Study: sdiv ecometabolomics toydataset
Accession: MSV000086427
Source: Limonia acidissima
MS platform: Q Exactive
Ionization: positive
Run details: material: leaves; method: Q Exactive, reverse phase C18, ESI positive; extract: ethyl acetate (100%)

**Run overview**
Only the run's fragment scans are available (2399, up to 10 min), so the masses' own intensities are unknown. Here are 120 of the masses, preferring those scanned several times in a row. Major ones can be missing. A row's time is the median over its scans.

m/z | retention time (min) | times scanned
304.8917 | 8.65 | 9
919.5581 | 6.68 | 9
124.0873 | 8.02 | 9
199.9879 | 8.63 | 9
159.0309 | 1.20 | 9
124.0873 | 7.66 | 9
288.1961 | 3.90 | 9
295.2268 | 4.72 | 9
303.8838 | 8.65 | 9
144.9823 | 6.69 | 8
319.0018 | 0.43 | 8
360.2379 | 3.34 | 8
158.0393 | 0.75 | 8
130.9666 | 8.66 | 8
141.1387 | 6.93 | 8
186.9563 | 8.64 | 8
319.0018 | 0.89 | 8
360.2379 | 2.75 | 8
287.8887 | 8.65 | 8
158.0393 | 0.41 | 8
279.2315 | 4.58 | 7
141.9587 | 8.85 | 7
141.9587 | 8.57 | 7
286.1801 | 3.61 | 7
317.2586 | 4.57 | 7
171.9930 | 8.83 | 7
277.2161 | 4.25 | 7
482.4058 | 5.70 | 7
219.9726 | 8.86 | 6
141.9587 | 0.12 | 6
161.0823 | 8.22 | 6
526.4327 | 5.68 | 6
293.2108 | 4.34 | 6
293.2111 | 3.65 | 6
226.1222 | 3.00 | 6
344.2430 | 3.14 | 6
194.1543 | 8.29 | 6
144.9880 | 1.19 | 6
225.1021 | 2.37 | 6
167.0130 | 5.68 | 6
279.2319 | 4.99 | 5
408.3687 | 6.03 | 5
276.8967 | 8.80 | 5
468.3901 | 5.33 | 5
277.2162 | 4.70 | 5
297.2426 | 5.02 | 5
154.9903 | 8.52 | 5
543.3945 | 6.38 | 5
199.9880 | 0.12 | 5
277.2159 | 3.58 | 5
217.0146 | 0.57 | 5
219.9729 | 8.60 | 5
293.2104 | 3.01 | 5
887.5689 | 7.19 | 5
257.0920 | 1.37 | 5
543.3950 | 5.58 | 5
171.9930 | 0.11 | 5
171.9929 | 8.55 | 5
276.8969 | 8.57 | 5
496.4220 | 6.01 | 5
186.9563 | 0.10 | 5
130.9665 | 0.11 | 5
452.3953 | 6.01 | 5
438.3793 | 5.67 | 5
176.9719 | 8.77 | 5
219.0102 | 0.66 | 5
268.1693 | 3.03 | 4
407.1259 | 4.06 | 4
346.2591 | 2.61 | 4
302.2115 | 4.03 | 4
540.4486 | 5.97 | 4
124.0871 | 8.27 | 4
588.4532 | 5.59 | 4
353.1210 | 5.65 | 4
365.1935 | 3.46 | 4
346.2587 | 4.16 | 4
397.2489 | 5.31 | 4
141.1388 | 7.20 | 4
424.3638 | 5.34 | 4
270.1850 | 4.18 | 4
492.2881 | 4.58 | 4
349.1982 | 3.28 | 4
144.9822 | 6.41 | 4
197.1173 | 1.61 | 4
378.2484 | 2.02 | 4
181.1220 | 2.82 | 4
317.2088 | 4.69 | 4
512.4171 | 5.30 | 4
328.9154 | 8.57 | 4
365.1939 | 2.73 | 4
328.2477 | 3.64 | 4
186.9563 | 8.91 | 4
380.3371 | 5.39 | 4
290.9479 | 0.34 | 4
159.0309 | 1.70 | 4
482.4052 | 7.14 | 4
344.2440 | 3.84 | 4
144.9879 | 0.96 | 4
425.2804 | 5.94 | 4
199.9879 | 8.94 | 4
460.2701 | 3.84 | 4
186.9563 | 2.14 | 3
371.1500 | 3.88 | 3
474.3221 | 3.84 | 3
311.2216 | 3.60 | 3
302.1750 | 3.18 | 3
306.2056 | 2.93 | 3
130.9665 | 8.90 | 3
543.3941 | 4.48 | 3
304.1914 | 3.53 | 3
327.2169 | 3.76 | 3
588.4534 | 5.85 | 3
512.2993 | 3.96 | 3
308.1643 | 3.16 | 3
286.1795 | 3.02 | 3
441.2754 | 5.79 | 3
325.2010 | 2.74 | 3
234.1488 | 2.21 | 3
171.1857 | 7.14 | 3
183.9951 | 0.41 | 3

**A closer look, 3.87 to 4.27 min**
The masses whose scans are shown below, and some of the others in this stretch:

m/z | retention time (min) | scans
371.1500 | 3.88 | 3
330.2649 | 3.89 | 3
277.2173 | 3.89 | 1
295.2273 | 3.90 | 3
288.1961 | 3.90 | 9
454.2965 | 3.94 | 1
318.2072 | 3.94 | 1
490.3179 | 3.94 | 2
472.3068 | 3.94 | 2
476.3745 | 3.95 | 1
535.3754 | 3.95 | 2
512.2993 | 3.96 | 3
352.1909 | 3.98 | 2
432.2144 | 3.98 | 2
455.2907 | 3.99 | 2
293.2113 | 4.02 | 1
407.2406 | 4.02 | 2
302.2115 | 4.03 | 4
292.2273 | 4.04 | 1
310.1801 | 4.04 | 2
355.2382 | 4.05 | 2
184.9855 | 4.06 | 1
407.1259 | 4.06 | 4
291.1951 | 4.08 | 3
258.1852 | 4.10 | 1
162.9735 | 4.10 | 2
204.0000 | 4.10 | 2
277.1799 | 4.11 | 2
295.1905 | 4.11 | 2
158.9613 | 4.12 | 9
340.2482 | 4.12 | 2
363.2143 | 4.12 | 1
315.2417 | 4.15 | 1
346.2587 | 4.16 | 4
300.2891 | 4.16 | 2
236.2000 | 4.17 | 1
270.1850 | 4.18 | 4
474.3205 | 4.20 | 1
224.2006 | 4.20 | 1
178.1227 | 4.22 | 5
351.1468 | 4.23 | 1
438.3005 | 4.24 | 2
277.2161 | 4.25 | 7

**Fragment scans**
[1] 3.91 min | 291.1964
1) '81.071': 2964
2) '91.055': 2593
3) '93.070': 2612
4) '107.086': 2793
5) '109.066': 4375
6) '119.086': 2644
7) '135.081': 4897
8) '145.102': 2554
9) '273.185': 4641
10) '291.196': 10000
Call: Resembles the [M+H-H2O]+ spectrum of FA 18:3;O2 (m/z 293.2111); the precursor differs by -H2. Ion formula C18H27O3+. The link is tentative.
Assigned peaks:
81.071: C6H9+
91.055: C7H7+
93.070: C7H9+
107.086: C8H11+
109.066: C7H9O+
119.086: C9H11+
135.081: C9H11O+
145.102: C11H13+
273.185: C18H25O2+
291.196: precursor

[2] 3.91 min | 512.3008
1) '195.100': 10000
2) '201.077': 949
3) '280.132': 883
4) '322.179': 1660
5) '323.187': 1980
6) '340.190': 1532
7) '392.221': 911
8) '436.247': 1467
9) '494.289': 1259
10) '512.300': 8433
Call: [M+Na]+ of C28H43NO6; a weak lead is Borrelidin, CC1CC(C)CC(C)C(O)C(C#N)=CC=CCC(C2CCCC2C(=O)O)OC(=O)CC(O)C(C)C1 or something close to it. A better scan would help confirm this.
Assigned peaks:
195.100: C9H16NaO3+
201.077: C9H13O5+
280.132: C16H19NNaO2+
322.179: C19H25NNaO2+
323.187: C18H27O5+
494.289: C28H41NNaO5+
512.300: precursor
Ranked candidates for C28H43NO6 [M+Na]+:
Borrelidin, CC1CC(C)CC(C)C(O)C(C#N)=CC=CCC(C2CCCC2C(=O)O)OC(=O)CC(O)C(C)C1 (27%)
other (73%)

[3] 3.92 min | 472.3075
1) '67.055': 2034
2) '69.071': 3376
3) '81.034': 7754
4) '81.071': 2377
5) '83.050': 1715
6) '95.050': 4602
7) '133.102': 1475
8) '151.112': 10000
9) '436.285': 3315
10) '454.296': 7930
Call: The ion is C28H42NO5+. A better scan would help confirm this.
Assigned peaks:
67.055: C5H7+
69.071: C5H9+
81.034: C5H5O+
81.071: C6H9+
83.050: C5H7O+
95.050: C6H7O+
133.102: C10H13+
151.112: C10H15O+
436.285: C28H38NO3+
454.296: C28H40NO4+

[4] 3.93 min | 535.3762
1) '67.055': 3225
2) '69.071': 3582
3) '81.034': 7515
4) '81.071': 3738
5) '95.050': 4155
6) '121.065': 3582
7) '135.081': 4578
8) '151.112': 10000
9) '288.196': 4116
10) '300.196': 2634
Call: Formula candidates: C30H51N2O6+, score 0.09. Fragments with one fitting formula: 121.065 C8H9O+, 95.050 C6H7O+, 81.071 C6H9+, 81.034 C5H5O+, 69.071 C5H9+, 67.055 C5H7+.

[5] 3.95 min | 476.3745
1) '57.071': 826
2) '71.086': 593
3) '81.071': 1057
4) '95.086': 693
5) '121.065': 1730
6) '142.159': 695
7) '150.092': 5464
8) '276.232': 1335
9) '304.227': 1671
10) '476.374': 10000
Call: Tentative composition C29H50NO4+.
Assigned peaks:
57.071: C4H9+
71.086: C5H11+
81.071: C6H9+
95.086: C7H11+
121.065: C8H9O+
142.159: C9H20N+
150.092: C9H12NO+
276.232: C18H30NO+
304.227: C19H30NO2+
476.374: precursor

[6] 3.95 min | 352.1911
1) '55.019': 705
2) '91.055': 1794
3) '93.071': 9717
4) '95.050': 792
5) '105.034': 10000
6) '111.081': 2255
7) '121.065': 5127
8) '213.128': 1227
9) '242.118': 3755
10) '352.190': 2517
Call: The ion is C22H26NO3+.
Assigned peaks:
55.019: C3H3O+
91.055: C7H7+
93.071: C7H9+
95.050: C6H7O+
105.034: C7H5O+
111.081: C7H11O+
121.065: C8H9O+
213.128: C15H17O+
242.118: C15H16NO2+
352.190: precursor

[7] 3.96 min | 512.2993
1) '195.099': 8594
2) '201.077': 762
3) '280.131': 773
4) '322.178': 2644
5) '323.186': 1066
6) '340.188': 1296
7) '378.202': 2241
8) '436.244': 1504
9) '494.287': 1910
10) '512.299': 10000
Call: [M+Na]+ of C28H43NO6; probably Borrelidin, CC1CC(C)CC(C)C(O)C(C#N)=CC=CCC(C2CCCC2C(=O)O)OC(=O)CC(O)C(C)C1 or a near isomer. Class: Macrolides and analogues.
Assigned peaks:
195.099: C9H16NaO3+
201.077: C9H13O5+
280.131: C16H19NNaO2+
322.178: C19H25NNaO2+
323.186: C18H27O5+
340.188: C19H27NNaO3+
378.202: C19H31NaO6+•
436.244: C25H35NNaO4+
494.287: C28H41NNaO5+
512.299: precursor
Ranked candidates for C28H43NO6 [M+Na]+:
Borrelidin, CC1CC(C)CC(C)C(O)C(C#N)=CC=CCC(C2CCCC2C(=O)O)OC(=O)CC(O)C(C)C1 (37%)
other (63%)

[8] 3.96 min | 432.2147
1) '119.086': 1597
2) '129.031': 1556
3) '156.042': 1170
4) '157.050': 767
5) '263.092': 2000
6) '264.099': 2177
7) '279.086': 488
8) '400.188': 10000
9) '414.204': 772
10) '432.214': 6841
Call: Formula candidates: C20H35NO7P+, score 0.77. Top candidate: [M+H]+ of C20H34NO7P. If C20H35NO7P+: fragments: 414.204 C20H33NO6P+, 400.188 C19H31NO6P+, 264.099 C10H19NO5P+, 157.050 C7H9O4+, 156.042 C3H11NO4P+, 129.031 C2H10O4P+, 119.086 C9H11+. Neutral losses: CH4O to 400.188.

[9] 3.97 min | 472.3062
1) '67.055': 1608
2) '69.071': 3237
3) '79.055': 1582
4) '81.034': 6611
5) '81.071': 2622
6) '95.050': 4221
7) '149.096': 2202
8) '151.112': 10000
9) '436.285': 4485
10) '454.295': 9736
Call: The ion is C28H42NO5+.
Assigned peaks:
67.055: C5H7+
69.071: C5H9+
79.055: C6H7+
81.034: C5H5O+
81.071: C6H9+
95.050: C6H7O+
149.096: C10H13O+
151.112: C10H15O+
436.285: C28H38NO3+
454.295: C28H40NO4+

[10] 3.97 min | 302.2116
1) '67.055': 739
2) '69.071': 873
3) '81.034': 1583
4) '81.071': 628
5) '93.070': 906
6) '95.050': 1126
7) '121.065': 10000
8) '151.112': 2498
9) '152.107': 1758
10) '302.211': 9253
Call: Level 3: related to the [M+H]+ ion of N-[2-(4-hydroxyphenyl)ethyl]deca-2,4-dienamide, CCCCCC=CC=CC(=O)NCCc1ccc(O)cc1, with +CH2 (+14.0157 Da). Ion C19H28NO2+, neutral C19H27NO2. Likely change: one more CH2 (methylated form or homolog).
Assigned peaks:
67.055: C5H7+
69.071: C5H9+
81.034: C5H5O+
81.071: C6H9+
93.070: C7H9+
95.050: C6H7O+
121.065: C8H9O+
151.112: C10H15O+
152.107: C9H14NO+
302.211: precursor

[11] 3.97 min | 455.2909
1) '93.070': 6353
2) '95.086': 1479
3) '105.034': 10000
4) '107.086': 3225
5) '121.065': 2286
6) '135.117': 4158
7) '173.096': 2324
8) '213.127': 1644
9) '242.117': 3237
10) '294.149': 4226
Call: C27H39N2O4+; most likely C27H35NO4 as [M+NH4]+. No structure assigned.
Assigned peaks:
93.070: C7H9+
95.086: C7H11+
105.034: C7H5O+
107.086: C8H11+
121.065: C8H9O+
135.117: C10H15+
173.096: C12H13O+
213.127: C15H17O+
242.117: C15H16NO2+
294.149: C19H20NO2+

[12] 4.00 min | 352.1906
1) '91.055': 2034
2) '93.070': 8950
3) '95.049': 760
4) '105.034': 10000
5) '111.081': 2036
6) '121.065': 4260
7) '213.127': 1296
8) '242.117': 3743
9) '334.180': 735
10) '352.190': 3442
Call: The ion is C22H26NO3+.
Assigned peaks:
91.055: C7H7+
93.070: C7H9+
95.049: C6H7O+
105.034: C7H5O+
111.081: C7H11O+
121.065: C8H9O+
213.127: C15H17O+
242.117: C15H16NO2+
334.180: C22H24NO2+
352.190: precursor

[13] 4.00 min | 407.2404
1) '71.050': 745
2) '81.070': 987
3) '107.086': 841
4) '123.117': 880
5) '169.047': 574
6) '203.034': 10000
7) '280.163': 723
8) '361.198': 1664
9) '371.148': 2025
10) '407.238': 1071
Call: Neutral losses: C2H6O to 361.198. Fragments with one fitting formula: 123.117 C9H15+, 107.086 C8H11+, 81.070 C6H9+, 71.050 C4H7O+.

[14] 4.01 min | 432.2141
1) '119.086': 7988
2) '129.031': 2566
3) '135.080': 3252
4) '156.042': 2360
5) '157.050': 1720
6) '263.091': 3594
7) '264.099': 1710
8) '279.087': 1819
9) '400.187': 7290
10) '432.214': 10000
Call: Formula candidates: C20H35NO7P+, score 0.81; C25H31NNaO4+, score 0.08. Top candidate: [M+H]+ of C20H34NO7P. If C20H35NO7P+: assigned product ions: 400.187 C19H31NO6P+, 264.099 C10H19NO5P+, 157.050 C7H9O4+, 156.042 C3H11NO4P+, 135.080 C9H11O+, 129.031 C2H10O4P+, 119.086 C9H11+. Neutral losses: CH4O to 400.187.

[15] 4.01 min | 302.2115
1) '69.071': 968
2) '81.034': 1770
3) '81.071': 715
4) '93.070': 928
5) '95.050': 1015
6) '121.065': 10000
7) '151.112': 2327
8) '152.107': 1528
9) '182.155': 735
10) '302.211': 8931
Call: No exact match. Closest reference: N-[2-(4-hydroxyphenyl)ethyl]deca-2,4-dienamide, CCCCCC=CC=CC(=O)NCCc1ccc(O)cc1 ([M+H]+ 288.1958), shifted by +14.0157 (+CH2). Ion C19H28NO2+, neutral C19H27NO2. Suggests one more CH2 (methylated form or homolog).
Assigned peaks:
69.071: C5H9+
81.034: C5H5O+
81.071: C6H9+
93.070: C7H9+
95.050: C6H7O+
121.065: C8H9O+
151.112: C10H15O+
152.107: C9H14NO+
182.155: C11H20NO+
302.211: precursor

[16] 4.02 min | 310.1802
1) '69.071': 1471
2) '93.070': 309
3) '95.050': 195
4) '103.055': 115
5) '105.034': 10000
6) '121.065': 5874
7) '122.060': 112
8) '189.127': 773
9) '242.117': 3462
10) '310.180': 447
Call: The ion is C20H24NO2+. Class: Benzene and substituted derivatives.
Assigned peaks:
69.071: C5H9+
105.034: C7H5O+
121.065: C8H9O+
189.127: C13H17O+
242.117: C15H16NO2+
310.180: precursor

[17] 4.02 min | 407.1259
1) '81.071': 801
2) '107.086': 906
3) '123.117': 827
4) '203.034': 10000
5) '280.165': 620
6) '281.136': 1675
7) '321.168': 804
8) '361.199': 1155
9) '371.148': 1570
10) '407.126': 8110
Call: Neutral losses: HCl to 371.148. Fragments with one fitting formula: 123.117 C9H15+, 107.086 C8H11+, 81.071 C6H9+.

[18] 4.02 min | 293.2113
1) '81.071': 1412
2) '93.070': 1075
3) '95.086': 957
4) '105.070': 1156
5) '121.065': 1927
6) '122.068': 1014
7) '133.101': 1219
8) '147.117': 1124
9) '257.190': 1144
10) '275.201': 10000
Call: C18H29O3+; most likely C18H28O3 as [M+H]+. No structure assigned. Class: Fatty Acyls.
Assigned peaks:
81.071: C6H9+
93.070: C7H9+
95.086: C7H11+
105.070: C8H9+
121.065: C8H9O+
133.101: C10H13+
147.117: C11H15+
257.190: C18H25O+
275.201: C18H27O2+

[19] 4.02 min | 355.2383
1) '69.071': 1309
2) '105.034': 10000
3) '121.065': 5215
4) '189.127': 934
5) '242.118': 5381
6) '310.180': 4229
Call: Best formula C22H30N2O2 as [M+H]+; not identified further.
Assigned peaks:
69.071: C5H9+
105.034: C7H5O+
121.065: C8H9O+
189.127: C13H17O+
242.118: C15H16NO2+
310.180: C20H24NO2+

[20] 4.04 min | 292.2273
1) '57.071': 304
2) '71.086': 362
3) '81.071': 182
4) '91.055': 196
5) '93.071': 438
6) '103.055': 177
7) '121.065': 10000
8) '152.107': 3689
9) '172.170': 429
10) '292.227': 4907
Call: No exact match. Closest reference: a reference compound, CCCCCCCCC(=O)NCCc1ccc(O)cc1 ([M+H]+ 278.2115), shifted by +14.0157 (+CH2). Formula C18H29NO2, [M+H]+. Reads as one more CH2 (methylated form or homolog).
Assigned peaks:
57.071: C4H9+
71.086: C5H11+
81.071: C6H9+
91.055: C7H7+
93.071: C7H9+
103.055: C8H7+
121.065: C8H9O+
152.107: C9H14NO+
172.170: C10H22NO+
292.227: precursor

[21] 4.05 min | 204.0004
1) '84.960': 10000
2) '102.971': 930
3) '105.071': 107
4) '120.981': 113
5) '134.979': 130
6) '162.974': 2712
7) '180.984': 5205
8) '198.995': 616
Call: Likely inorganic or metal-containing ion.

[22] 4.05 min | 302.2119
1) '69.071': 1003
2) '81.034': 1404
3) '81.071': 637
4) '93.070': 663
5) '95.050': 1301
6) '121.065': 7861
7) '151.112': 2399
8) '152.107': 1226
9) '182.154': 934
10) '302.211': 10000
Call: C19H28NO2+; most likely C19H27NO2 as [M+H]+. No structure assigned.
Assigned peaks:
69.071: C5H9+
81.034: C5H5O+
81.071: C6H9+
93.070: C7H9+
95.050: C6H7O+
121.065: C8H9O+
151.112: C10H15O+
152.107: C9H14NO+
182.154: C11H20NO+
302.211: precursor

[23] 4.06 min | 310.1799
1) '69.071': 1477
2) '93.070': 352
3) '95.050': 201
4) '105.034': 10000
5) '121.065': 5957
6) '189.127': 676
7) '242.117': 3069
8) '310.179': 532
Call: The ion is C20H24NO2+.
Assigned peaks:
69.071: C5H9+
105.034: C7H5O+
121.065: C8H9O+
189.127: C13H17O+
242.117: C15H16NO2+
310.179: precursor

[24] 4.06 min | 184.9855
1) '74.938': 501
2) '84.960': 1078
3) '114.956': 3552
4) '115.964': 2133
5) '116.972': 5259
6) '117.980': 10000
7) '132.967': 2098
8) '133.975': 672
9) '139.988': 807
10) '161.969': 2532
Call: Likely inorganic or metal-containing ion.

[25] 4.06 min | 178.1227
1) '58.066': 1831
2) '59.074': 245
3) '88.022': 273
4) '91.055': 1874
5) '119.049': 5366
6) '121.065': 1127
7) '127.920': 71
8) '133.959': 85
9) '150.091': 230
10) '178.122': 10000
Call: The ion is C11H16NO+.
Assigned peaks:
58.066: C3H8N+
91.055: C7H7+
119.049: C8H7O+
121.065: C8H9O+
150.091: C9H12NO+
178.122: precursor
Ranked candidates for C11H16NO [M]+:
(3-formylphenyl)methyl-trimethylazanium, C[N+](C)(C)Cc1cccc(C=O)c1 (34%)
(2-formylphenyl)methyl-trimethylazanium, C[N+](C)(C)Cc1ccccc1C=O (27%)
trimethyl(phenacyl)azanium, C[N+](C)(C)CC(=O)c1ccccc1 (16%)
(4-formylphenyl)methyl-trimethylazanium, C[N+](C)(C)Cc1ccc(C=O)cc1 (4%)
other (19%)

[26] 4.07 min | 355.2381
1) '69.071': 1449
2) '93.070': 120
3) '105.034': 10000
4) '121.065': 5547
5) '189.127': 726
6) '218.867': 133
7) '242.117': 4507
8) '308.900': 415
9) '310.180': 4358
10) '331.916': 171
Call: Ion C22H31N2O2+; neutral C22H30N2O2, RDBE 9; structure open.
Assigned peaks:
69.071: C5H9+
105.034: C7H5O+
121.065: C8H9O+
189.127: C13H17O+
242.117: C15H16NO2+
310.180: C20H24NO2+

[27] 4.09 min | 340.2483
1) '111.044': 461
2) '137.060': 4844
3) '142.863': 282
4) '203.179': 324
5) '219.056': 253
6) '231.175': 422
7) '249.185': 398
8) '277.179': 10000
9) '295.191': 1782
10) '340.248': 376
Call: Tentative composition C19H34NO4+.
Assigned peaks:
111.044: C6H7O2+
137.060: C8H9O2+
231.175: C16H23O+
277.179: C17H25O3+
295.191: C17H27O4+
340.248: precursor

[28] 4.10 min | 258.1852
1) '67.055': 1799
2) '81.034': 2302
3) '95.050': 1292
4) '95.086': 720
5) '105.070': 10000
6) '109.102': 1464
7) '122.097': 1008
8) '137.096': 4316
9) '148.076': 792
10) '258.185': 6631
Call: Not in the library, but it fragments like N-(2-phenylethyl)deca-2,4-dienamide (CCCCCC=CC=CC(=O)NCCc1ccccc1) offset by -14.0157 = -CH2. So [M+H]+ of C17H23NO. Likely change: one CH2 fewer (demethylated form or lower homolog). The formula is firmer than the structure.
Assigned peaks:
67.055: C5H7+
81.034: C5H5O+
95.050: C6H7O+
95.086: C7H11+
105.070: C8H9+
109.102: C8H13+
122.097: C8H12N+
137.096: C9H13O+
148.076: C9H10NO+
258.185: precursor

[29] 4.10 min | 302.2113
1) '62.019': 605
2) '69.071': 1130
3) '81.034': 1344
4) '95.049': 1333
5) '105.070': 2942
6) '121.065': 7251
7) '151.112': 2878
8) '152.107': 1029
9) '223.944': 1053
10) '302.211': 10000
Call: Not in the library, but it fragments like N-[2-(4-hydroxyphenyl)ethyl]deca-2,4-dienamide (CCCCCC=CC=CC(=O)NCCc1ccc(O)cc1) offset by +14.0157 = +CH2. Likely C19H27NO2, observed as [M+H]+. Suggests one more CH2 (methylated form or homolog). The link is tentative.
Assigned peaks:
69.071: C5H9+
81.034: C5H5O+
95.049: C6H7O+
105.070: C8H9+
121.065: C8H9O+
151.112: C10H15O+
152.107: C9H14NO+
302.211: precursor

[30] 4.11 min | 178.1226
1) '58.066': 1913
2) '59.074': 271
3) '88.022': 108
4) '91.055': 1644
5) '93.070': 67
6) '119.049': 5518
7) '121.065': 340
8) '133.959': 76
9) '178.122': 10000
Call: The ion is C11H16NO+. Class: Benzene and substituted derivatives.
Assigned peaks:
58.066: C3H8N+
91.055: C7H7+
119.049: C8H7O+
121.065: C8H9O+
178.122: precursor
Ranked candidates for C11H16NO [M]+:
(3-formylphenyl)methyl-trimethylazanium, C[N+](C)(C)Cc1cccc(C=O)c1 (34%)
(2-formylphenyl)methyl-trimethylazanium, C[N+](C)(C)Cc1ccccc1C=O (27%)
trimethyl(phenacyl)azanium, C[N+](C)(C)CC(=O)c1ccccc1 (16%)
(4-formylphenyl)methyl-trimethylazanium, C[N+](C)(C)Cc1ccc(C=O)cc1 (4%)
other (19%)

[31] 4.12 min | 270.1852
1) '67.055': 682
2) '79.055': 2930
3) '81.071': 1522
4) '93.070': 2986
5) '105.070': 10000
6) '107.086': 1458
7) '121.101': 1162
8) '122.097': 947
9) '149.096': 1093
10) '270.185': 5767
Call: The ion is C18H24NO+.
Assigned peaks:
67.055: C5H7+
79.055: C6H7+
81.071: C6H9+
93.070: C7H9+
105.070: C8H9+
107.086: C8H11+
121.101: C9H13+
122.097: C8H12N+
149.096: C10H13O+
270.185: precursor

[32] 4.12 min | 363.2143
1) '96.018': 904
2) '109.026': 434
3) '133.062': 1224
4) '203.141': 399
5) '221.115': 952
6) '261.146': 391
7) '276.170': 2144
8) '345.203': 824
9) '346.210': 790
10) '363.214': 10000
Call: C19H32NaO5+; most likely C19H32O5 as [M+Na]+. No structure assigned.
Assigned peaks:
109.026: C4H6NaO2+
133.062: C7H10NaO+
203.141: C12H20NaO+
221.115: C11H18NaO3+
261.146: C14H22NaO3+
345.203: C19H30NaO4+
363.214: precursor

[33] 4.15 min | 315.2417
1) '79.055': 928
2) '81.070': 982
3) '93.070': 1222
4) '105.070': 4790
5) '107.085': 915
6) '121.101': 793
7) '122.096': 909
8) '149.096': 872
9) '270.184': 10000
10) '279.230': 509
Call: Formula candidates: C20H31N2O+, score 0.18. Neutral losses: C2H7N to 270.184. Fragments with one fitting formula: 122.096 C8H12N+, 121.101 C9H13+, 107.085 C8H11+, 105.070 C8H9+, 93.070 C7H9+, 81.070 C6H9+, 79.055 C6H7+.

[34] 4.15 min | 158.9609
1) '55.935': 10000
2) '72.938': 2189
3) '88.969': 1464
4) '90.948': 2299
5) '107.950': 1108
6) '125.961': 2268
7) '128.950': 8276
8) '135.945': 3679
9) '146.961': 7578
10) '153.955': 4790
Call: Likely inorganic or metal-containing ion.

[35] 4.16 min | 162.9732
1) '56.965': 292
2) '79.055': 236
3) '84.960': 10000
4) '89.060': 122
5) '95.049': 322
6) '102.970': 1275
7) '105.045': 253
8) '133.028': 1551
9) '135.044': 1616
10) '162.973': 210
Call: Probably not a sample metabolite as such: calcium adduct ion, CaC3H7O3S+.

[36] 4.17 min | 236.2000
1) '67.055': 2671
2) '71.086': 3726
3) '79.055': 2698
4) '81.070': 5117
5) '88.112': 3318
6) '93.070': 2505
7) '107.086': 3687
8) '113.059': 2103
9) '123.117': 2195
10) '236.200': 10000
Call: A weak lead: FA 10:3 amide of 2-methylbutylamine, C15H25NO, [M+H]+.
Assigned peaks:
67.055: C5H7+
71.086: C5H11+
79.055: C6H7+
81.070: C6H9+
88.112: C5H14N+
93.070: C7H9+
107.086: C8H11+
123.117: C9H15+
236.200: precursor

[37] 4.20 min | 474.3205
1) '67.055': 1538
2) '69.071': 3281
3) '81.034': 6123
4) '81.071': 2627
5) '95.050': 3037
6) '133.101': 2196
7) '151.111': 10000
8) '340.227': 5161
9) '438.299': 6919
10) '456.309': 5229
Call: Tentative composition C28H44NO5+.
Assigned peaks:
67.055: C5H7+
69.071: C5H9+
81.034: C5H5O+
81.071: C6H9+
95.050: C6H7O+
133.101: C10H13+
151.111: C10H15O+
340.227: C22H30NO2+
438.299: C28H40NO3+

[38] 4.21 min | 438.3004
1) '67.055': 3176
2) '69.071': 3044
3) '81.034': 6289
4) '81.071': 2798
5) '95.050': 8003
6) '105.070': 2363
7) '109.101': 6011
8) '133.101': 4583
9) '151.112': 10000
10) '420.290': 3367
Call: Tentative composition C28H40NO3+.
Assigned peaks:
67.055: C5H7+
69.071: C5H9+
81.034: C5H5O+
81.071: C6H9+
95.050: C6H7O+
105.070: C8H9+
109.101: C8H13+
133.101: C10H13+
151.112: C10H15O+
420.290: C28H38NO2+

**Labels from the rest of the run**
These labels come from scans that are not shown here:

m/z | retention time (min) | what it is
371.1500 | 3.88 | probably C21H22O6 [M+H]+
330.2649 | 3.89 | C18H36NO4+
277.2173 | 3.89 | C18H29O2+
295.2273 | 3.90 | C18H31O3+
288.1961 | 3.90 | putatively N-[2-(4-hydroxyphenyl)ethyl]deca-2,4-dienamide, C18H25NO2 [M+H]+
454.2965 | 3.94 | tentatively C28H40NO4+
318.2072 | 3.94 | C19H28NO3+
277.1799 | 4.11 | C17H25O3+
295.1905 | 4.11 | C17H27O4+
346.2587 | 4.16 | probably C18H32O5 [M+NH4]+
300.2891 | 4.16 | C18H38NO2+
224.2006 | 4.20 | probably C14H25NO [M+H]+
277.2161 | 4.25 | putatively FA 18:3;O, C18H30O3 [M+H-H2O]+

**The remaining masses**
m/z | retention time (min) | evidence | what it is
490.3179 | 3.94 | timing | probably [M+H]+ of the molecule that gives 512.2993 (likely Borrelidin or an isomer)
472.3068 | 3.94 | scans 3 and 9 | probably C28H42NO5+
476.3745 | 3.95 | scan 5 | tentatively C29H50NO4+
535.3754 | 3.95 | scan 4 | no label
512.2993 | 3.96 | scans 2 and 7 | likely Borrelidin or an isomer, C28H43NO6 [M+Na]+
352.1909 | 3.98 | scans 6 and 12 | C22H26NO3+
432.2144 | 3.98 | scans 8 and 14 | no label
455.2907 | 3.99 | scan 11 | probably C27H35NO4 [M+NH4]+
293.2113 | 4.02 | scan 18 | probably C18H28O3 [M+H]+
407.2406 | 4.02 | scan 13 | no label
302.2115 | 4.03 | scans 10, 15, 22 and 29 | probably C19H27NO2 [M+H]+
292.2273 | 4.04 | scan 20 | probably C18H29NO2 [M+H]+
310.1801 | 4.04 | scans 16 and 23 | C20H24NO2+
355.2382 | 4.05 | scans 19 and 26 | probably C22H30N2O2 [M+H]+
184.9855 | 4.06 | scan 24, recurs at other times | probably an inorganic or metal-containing ion (perhaps background, or a peak's tail)
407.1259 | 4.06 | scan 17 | no label
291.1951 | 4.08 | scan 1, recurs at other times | C18H27O3+ (perhaps background, or a peak's tail)
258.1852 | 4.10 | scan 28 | probably C17H23NO [M+H]+
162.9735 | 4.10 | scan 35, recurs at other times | probably a calcium adduct ion (perhaps background, or a peak's tail)
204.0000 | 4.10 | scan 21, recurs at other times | probably an inorganic or metal-containing ion (perhaps background, or a peak's tail)
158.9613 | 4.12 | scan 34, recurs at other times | probably an inorganic or metal-containing ion (perhaps background, or a peak's tail)
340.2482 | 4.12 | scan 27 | tentatively C19H34NO4+
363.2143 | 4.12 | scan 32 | probably C19H32O5 [M+Na]+
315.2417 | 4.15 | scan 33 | no label
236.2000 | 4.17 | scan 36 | tentatively FA 10:3 amide of 2-methylbutylamine, C15H25NO [M+H]+
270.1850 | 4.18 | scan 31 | C18H24NO+
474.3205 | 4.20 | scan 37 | tentatively C28H44NO5+
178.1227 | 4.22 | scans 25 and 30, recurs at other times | C11H16NO+ (perhaps background, or a peak's tail)
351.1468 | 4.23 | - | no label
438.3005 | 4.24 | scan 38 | tentatively C28H40NO3+

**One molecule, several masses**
- At 3.96 min, 2 masses probably come from one molecule, likely Borrelidin or an isomer (C28H43NO6): 512.2993 [M+Na]+ and 490.3179 [M+H]+.